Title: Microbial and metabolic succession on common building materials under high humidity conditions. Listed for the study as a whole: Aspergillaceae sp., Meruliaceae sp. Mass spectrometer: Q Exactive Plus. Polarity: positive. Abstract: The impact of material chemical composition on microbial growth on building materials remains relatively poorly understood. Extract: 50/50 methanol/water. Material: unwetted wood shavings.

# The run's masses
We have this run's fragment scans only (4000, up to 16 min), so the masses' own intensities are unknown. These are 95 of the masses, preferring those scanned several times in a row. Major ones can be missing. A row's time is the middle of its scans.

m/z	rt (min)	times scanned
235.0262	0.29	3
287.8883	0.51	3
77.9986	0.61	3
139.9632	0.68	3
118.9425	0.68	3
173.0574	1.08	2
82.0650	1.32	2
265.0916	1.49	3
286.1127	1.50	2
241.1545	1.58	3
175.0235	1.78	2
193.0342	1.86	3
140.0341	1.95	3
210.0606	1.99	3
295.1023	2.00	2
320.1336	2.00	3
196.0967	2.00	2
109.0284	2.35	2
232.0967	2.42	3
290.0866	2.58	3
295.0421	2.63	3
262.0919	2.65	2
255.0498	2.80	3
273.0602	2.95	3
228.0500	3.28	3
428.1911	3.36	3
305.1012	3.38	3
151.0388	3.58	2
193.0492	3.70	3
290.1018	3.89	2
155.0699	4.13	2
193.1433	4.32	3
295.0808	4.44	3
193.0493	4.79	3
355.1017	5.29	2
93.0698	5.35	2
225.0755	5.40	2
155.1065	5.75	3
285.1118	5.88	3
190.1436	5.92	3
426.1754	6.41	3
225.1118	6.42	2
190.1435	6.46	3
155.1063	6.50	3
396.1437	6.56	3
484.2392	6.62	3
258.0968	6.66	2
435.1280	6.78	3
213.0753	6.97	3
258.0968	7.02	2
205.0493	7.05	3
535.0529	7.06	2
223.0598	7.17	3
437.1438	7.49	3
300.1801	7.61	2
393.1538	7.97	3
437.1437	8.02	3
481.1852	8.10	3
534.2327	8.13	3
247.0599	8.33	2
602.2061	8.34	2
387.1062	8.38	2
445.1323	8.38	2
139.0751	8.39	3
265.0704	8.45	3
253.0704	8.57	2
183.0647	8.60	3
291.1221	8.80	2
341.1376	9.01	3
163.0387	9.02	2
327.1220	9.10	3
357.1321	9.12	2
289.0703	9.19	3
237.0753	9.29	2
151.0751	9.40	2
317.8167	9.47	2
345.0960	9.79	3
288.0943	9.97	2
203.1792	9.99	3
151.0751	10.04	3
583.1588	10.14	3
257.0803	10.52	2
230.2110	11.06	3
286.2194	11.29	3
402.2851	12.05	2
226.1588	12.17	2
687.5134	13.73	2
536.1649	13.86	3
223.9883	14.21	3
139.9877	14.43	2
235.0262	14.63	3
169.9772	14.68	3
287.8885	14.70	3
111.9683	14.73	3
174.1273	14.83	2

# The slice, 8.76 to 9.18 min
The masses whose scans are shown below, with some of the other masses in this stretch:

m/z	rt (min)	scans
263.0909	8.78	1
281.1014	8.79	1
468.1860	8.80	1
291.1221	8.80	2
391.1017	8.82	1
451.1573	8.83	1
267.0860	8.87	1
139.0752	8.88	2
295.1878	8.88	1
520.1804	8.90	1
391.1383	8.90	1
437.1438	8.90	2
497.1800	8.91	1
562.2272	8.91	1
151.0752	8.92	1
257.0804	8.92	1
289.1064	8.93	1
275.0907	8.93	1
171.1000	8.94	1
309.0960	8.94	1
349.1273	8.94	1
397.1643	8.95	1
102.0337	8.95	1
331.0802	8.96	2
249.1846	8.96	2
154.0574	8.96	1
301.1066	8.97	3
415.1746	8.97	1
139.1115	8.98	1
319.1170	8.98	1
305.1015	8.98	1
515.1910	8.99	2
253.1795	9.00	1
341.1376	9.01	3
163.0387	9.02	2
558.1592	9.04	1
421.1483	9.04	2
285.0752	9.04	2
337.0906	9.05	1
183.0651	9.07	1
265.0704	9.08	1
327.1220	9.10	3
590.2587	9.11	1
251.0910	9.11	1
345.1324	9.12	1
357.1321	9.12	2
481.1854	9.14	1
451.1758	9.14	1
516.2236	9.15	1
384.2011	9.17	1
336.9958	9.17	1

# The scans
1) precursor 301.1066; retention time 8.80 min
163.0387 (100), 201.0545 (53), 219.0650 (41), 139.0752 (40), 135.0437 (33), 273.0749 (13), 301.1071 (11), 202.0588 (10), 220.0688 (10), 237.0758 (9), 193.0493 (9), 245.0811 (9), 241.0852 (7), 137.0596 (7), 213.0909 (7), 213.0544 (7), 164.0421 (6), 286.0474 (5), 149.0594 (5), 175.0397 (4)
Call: Ion C17H17O5+, likely [M+H]+ of C17H16O5; structure open. (p = 0.84).
Fragment ions: 135.0437: C8H7O2+ | 137.0596: C8H9O2+ | 139.0752: C8H11O2+ | 149.0594: C9H9O2+ | 163.0387: C9H7O3+ | 175.0397: C10H7O3+ | 193.0493: C10H9O4+ | 201.0545: C12H9O3+ | 213.0544: C13H9O3+ | 213.0909: C14H13O2+ | 219.0650: C12H11O4+ | 237.0758: C12H13O5+ | 241.0852: C15H13O3+ | 245.0811: C14H13O4+ | 273.0749: C15H13O5+ | 301.1071: C17H17O5+ (precursor)

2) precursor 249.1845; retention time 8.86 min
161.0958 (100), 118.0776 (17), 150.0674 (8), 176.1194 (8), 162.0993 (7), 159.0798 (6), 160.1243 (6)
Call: Composition C16H25O2+; not identified further. Possibly formed in the source. (p = 0.98).
Fragment ions: 118.0776: C9H10+• | 161.0958: C11H13O+

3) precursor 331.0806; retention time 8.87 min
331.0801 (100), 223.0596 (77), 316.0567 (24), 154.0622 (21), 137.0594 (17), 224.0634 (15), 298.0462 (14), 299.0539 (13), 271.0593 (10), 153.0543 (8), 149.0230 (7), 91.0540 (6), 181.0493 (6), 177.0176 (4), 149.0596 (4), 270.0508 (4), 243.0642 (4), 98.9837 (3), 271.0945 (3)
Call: Composition C17H15O7+; not identified further. (p = 1.00).
Fragment ions: 91.0540: C7H7+ | 137.0594: C8H9O2+ | 149.0230: C8H5O3+ | 149.0596: C9H9O2+ | 153.0543: C8H9O3+ | 154.0622: C8H10O3+• | 177.0176: C9H5O4+ | 181.0493: C9H9O4+ | 223.0596: C11H11O5+ | 243.0642: C14H11O4+ | 271.0593: C15H11O5+ | 298.0462: C16H10O6+• | 299.0539: C16H11O6+ | 316.0567: C16H12O7+• | 331.0801: C17H15O7+ (precursor)

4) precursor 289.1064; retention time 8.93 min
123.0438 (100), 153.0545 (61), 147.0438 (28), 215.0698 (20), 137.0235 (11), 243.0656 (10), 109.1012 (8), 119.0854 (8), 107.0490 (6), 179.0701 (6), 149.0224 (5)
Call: Ion C16H17O5+, likely [M+H]+ of C16H16O5; structure open. (p = 0.92).
Fragment ions: 107.0490: C7H7O+ | 109.1012: C8H13+ | 119.0854: C9H11+ | 123.0438: C7H7O2+ | 137.0235: C7H5O3+ | 147.0438: C9H7O2+ | 149.0224: C8H5O3+ | 153.0545: C8H9O3+ | 179.0701: C10H11O3+ | 215.0698: C13H11O3+ | 243.0656: C14H11O4+

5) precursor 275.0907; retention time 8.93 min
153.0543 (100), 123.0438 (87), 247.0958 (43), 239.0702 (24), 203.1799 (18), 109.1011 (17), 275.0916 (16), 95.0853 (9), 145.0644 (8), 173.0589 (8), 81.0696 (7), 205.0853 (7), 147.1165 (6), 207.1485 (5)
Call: Composition C15H15O5+; not identified further. (p = 0.96).
Fragment ions: 81.0696: C6H9+ | 95.0853: C7H11+ | 123.0438: C7H7O2+ | 145.0644: C10H9O+ | 153.0543: C8H9O3+ | 173.0589: C11H9O2+ | 205.0853: C12H13O3+ | 239.0702: C15H11O3+ | 247.0958: C14H15O4+ | 275.0916: C15H15O5+ (precursor)

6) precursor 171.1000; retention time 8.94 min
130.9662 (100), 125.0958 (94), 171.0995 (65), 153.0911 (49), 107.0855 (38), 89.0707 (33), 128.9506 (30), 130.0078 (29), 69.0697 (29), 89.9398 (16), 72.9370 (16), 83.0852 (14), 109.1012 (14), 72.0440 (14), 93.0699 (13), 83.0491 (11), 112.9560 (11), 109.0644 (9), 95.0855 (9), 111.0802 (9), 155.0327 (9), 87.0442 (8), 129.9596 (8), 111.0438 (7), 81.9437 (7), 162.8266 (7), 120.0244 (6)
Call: Small ions: 125.0958 C8H13O+, 111.0802 C7H11O+, 111.0438 C6H7O2+, 109.1012 C8H13+, 107.0855 C8H11+, 95.0855 C7H11+, 93.0699 C7H9+, 87.0442 C4H7O2+, 83.0852 C6H11+, 83.0491 C5H7O+, 69.0697 C5H9+.

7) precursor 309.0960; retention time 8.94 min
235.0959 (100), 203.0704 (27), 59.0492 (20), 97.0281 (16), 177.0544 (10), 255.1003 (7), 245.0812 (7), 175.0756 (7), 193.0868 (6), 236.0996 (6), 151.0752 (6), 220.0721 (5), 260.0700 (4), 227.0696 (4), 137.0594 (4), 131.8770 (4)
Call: Tentative composition C15H17O7+. (p = 0.75).
Fragment ions: 59.0492: C3H7O+ | 97.0281: C5H5O2+ | 137.0594: C8H9O2+ | 151.0752: C9H11O2+ | 175.0756: C11H11O2+ | 177.0544: C10H9O3+ | 203.0704: C12H11O3+ | 227.0696: C14H11O3+ | 235.0959: C13H15O4+ | 245.0812: C14H13O4+

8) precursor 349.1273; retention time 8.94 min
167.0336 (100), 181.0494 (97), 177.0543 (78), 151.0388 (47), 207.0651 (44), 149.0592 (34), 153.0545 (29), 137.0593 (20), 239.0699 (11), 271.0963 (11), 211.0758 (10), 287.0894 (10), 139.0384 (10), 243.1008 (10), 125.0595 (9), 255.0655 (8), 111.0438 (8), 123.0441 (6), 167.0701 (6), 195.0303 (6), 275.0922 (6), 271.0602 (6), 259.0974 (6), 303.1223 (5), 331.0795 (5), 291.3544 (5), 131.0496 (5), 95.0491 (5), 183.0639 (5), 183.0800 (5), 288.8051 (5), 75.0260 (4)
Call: Composition C18H21O7+; not identified further. (p = 1.00).
Fragment ions: 95.0491: C6H7O+ | 111.0438: C6H7O2+ | 123.0441: C7H7O2+ | 125.0595: C7H9O2+ | 131.0496: C9H7O+ | 137.0593: C8H9O2+ | 139.0384: C7H7O3+ | 149.0592: C9H9O2+ | 151.0388: C8H7O3+ | 153.0545: C8H9O3+ | 167.0336: C8H7O4+ | 167.0701: C9H11O3+ | 177.0543: C10H9O3+ | 181.0494: C9H9O4+ | 183.0639: C9H11O4+ | 183.0800: C13H11O+ | 207.0651: C11H11O4+ | 211.0758: C14H11O2+ | 239.0699: C15H11O3+ | 243.1008: C15H15O3+ | 255.0655: C15H11O4+ | 271.0602: C15H11O5+ | 271.0963: C16H15O4+ | 275.0922: C15H15O5+ | 303.1223: C17H19O5+

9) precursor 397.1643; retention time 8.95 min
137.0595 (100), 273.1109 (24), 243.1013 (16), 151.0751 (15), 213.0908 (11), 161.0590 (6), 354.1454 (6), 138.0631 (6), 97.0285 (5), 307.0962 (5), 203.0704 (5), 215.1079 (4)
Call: Composition C23H25O6+; not identified further. (p = 0.98).
Fragment ions: 97.0285: C5H5O2+ | 137.0595: C8H9O2+ | 151.0751: C9H11O2+ | 161.0590: C10H9O2+ | 203.0704: C12H11O3+ | 213.0908: C14H13O2+ | 243.1013: C15H15O3+ | 273.1109: C16H17O4+ | 307.0962: C19H15O4+

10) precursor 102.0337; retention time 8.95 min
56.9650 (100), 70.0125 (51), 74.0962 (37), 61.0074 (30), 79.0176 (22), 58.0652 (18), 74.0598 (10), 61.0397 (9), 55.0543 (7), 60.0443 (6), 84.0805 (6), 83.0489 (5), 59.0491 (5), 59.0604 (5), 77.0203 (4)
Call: Unassigned.

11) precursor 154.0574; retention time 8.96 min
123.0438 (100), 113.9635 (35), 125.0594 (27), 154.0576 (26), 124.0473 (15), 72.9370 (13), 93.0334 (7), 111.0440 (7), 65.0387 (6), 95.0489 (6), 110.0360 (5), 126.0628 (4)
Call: Unassigned.

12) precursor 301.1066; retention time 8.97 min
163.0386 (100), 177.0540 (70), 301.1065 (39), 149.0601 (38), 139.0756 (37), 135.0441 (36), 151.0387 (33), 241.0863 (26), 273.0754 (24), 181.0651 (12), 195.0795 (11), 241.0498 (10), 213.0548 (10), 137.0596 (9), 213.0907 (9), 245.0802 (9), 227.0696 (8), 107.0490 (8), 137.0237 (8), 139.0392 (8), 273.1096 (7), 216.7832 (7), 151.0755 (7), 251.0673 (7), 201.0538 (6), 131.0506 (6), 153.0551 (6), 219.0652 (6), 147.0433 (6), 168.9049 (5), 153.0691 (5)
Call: Composition C17H17O5+; not identified further. (p = 1.00).
Fragment ions: 107.0490: C7H7O+ | 135.0441: C8H7O2+ | 137.0237: C7H5O3+ | 137.0596: C8H9O2+ | 139.0392: C7H7O3+ | 139.0756: C8H11O2+ | 147.0433: C9H7O2+ | 149.0601: C9H9O2+ | 151.0387: C8H7O3+ | 151.0755: C9H11O2+ | 153.0551: C8H9O3+ | 153.0691: C12H9+ | 163.0386: C9H7O3+ | 177.0540: C10H9O3+ | 181.0651: C13H9O+ | 195.0795: C14H11O+ | 201.0538: C12H9O3+ | 213.0548: C13H9O3+ | 213.0907: C14H13O2+ | 219.0652: C12H11O4+ | 227.0696: C14H11O3+ | 241.0498: C14H9O4+ | 241.0863: C15H13O3+ | 245.0802: C14H13O4+ | 273.0754: C15H13O5+ | 301.1065: C17H17O5+ (precursor)

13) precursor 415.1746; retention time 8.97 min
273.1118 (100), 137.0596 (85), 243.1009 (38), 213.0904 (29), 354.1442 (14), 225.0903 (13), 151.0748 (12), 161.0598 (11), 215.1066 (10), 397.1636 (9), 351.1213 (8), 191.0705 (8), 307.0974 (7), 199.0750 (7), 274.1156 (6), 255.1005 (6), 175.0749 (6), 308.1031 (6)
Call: Composition C23H27O7+; not identified further. (p = 0.99).
Fragment ions: 137.0596: C8H9O2+ | 151.0748: C9H11O2+ | 161.0598: C10H9O2+ | 175.0749: C11H11O2+ | 191.0705: C11H11O3+ | 199.0750: C13H11O2+ | 213.0904: C14H13O2+ | 215.1066: C14H15O2+ | 225.0903: C15H13O2+ | 243.1009: C15H15O3+ | 255.1005: C16H15O3+ | 273.1118: C16H17O4+ | 351.1213: C21H19O5+ | 354.1442: C21H22O5+• | 397.1636: C23H25O6+

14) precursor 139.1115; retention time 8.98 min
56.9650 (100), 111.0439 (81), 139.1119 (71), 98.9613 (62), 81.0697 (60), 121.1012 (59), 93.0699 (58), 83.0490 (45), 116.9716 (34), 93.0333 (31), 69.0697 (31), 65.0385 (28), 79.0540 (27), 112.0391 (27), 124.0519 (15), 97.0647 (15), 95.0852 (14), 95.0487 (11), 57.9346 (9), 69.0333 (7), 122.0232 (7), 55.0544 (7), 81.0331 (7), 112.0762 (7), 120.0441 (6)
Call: Composition C9H15O+; not identified further.

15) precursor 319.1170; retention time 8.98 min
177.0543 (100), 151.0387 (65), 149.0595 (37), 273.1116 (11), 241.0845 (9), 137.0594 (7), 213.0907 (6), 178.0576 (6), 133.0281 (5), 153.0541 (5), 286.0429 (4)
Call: Ion C17H19O6+, likely [M+H]+ of C17H18O6; structure open. (p = 0.98).
Possible structures for C17H18O6 [M+H]+ (probability): 41% COc1cc(C(=O)C(CO)c2ccc(O)c(OC)c2)ccc1O | 18% Erone, COc1cc(C(=O)C(CO)Oc2ccccc2OC)ccc1O | 7% COc1ccc(C(=O)C(O)Cc2ccc(O)c(OC)c2)c(O)c1 | 4% COc1ccc(O)c(C(=O)C(CO)c2ccc(OC)c(O)c2)c1 | 30% something else
Fragment ions: 133.0281: C8H5O2+ | 137.0594: C8H9O2+ | 149.0595: C9H9O2+ | 151.0387: C8H7O3+ | 153.0541: C8H9O3+ | 177.0543: C10H9O3+ | 213.0907: C14H13O2+ | 241.0845: C15H13O3+ | 273.1116: C16H17O4+

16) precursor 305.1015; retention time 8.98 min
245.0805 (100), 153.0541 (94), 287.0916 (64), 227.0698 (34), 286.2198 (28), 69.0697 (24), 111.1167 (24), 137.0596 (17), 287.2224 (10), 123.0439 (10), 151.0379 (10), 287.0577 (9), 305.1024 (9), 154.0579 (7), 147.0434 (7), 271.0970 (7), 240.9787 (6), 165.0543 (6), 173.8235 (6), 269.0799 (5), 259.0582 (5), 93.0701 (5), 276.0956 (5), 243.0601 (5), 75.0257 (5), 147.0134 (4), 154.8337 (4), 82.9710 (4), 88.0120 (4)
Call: Composition C16H17O6+; not identified further. (p = 0.97).
Fragment ions: 69.0697: C5H9+ | 93.0701: C7H9+ | 123.0439: C7H7O2+ | 137.0596: C8H9O2+ | 147.0434: C9H7O2+ | 151.0379: C8H7O3+ | 153.0541: C8H9O3+ | 165.0543: C9H9O3+ | 227.0698: C14H11O3+ | 245.0805: C14H13O4+ | 269.0799: C16H13O4+ | 287.0916: C16H15O5+ | 305.1024: C16H17O6+ (precursor)

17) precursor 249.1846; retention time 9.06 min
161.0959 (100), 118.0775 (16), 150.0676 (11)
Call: Ion C16H25O2+, likely [M+H]+ of C16H24O2; structure open. (p = 0.76).
Fragment ions: 118.0775: C9H10+• | 150.0676: C9H10O2+• | 161.0959: C11H13O+

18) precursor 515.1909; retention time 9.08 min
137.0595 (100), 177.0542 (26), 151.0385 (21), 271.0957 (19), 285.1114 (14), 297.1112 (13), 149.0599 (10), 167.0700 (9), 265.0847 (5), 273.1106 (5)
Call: Ion C27H31O10+, likely [M+H]+ of C27H30O10; structure open. (p = 0.94).
Possible structures for C27H30O10 [M+H]+ (probability): 39% COc1cc(C(CO)C(=O)c2ccc(OC(CO)C(O)c3ccc(O)c(OC)c3)c(OC)c2)ccc1O | 61% something else
Fragment ions: 137.0595: C8H9O2+ | 149.0599: C9H9O2+ | 151.0385: C8H7O3+ | 167.0700: C9H11O3+ | 177.0542: C10H9O3+ | 265.0847: C17H13O3+ | 271.0957: C16H15O4+ | 273.1106: C16H17O4+ | 285.1114: C17H17O4+ | 297.1112: C18H17O4+

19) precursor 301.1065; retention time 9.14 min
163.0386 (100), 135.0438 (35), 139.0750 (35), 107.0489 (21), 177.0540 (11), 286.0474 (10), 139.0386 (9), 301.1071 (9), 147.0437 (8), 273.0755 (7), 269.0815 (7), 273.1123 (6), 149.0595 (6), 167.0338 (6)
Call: Composition C17H17O5+; not identified further. (p = 1.00).
Fragment ions: 107.0489: C7H7O+ | 135.0438: C8H7O2+ | 139.0386: C7H7O3+ | 139.0750: C8H11O2+ | 147.0437: C9H7O2+ | 149.0595: C9H9O2+ | 163.0386: C9H7O3+ | 167.0338: C8H7O4+ | 177.0540: C10H9O3+ | 269.0815: C16H13O4+ | 273.0755: C15H13O5+ | 273.1123: C16H17O4+ | 301.1071: C17H17O5+ (precursor)

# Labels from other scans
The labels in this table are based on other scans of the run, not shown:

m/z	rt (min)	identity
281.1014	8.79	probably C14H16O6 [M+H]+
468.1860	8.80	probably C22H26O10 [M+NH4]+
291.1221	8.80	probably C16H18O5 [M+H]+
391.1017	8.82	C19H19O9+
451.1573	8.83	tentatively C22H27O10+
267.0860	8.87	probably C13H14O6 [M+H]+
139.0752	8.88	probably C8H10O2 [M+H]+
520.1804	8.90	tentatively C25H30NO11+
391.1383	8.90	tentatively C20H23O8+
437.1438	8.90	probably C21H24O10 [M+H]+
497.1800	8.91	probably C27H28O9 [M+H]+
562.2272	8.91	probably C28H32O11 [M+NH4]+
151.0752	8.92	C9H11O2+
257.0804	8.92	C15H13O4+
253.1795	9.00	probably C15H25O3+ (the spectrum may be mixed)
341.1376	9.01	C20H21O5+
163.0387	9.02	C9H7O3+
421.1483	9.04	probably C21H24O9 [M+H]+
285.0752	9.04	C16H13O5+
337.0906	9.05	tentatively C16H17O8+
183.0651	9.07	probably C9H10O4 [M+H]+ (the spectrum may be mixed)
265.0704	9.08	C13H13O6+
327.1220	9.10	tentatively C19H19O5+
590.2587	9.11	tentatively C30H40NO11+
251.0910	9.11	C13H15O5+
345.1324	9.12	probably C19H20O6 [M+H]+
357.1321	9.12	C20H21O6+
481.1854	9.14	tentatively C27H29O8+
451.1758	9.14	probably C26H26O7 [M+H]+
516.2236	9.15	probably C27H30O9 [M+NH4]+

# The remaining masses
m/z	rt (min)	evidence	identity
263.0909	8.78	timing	probably [M+H-H2O]+ of the molecule that gives 281.1014 (C14H16O6)
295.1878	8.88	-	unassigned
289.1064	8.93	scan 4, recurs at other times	probably C16H16O5 [M+H]+ (perhaps background, or a peak's tail)
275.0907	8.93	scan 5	C15H15O5+
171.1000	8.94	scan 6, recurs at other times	unassigned (perhaps background, or a peak's tail)
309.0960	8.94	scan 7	tentatively C15H17O7+
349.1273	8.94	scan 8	C18H21O7+
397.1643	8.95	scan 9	C23H25O6+
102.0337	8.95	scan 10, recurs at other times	unassigned (perhaps background, or a peak's tail)
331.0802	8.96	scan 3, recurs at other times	C17H15O7+ (perhaps background, or a peak's tail)
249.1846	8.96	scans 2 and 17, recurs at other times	probably C16H24O2 [M+H]+ (perhaps background, or a peak's tail)
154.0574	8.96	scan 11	unassigned
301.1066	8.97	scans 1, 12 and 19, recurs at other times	probably C17H16O5 [M+H]+ (perhaps background, or a peak's tail)
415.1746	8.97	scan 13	C23H27O7+
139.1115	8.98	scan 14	probably C9H15O+
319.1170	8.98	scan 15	probably C17H18O6 [M+H]+
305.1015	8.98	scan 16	C16H17O6+
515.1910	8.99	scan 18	probably C27H30O10 [M+H]+
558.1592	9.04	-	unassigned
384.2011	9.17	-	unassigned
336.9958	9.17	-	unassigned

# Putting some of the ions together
- At 8.79 min, 2 masses probably come from one molecule, C14H16O6: 281.1014 [M+H]+ and 263.0909 [M+H-H2O]+.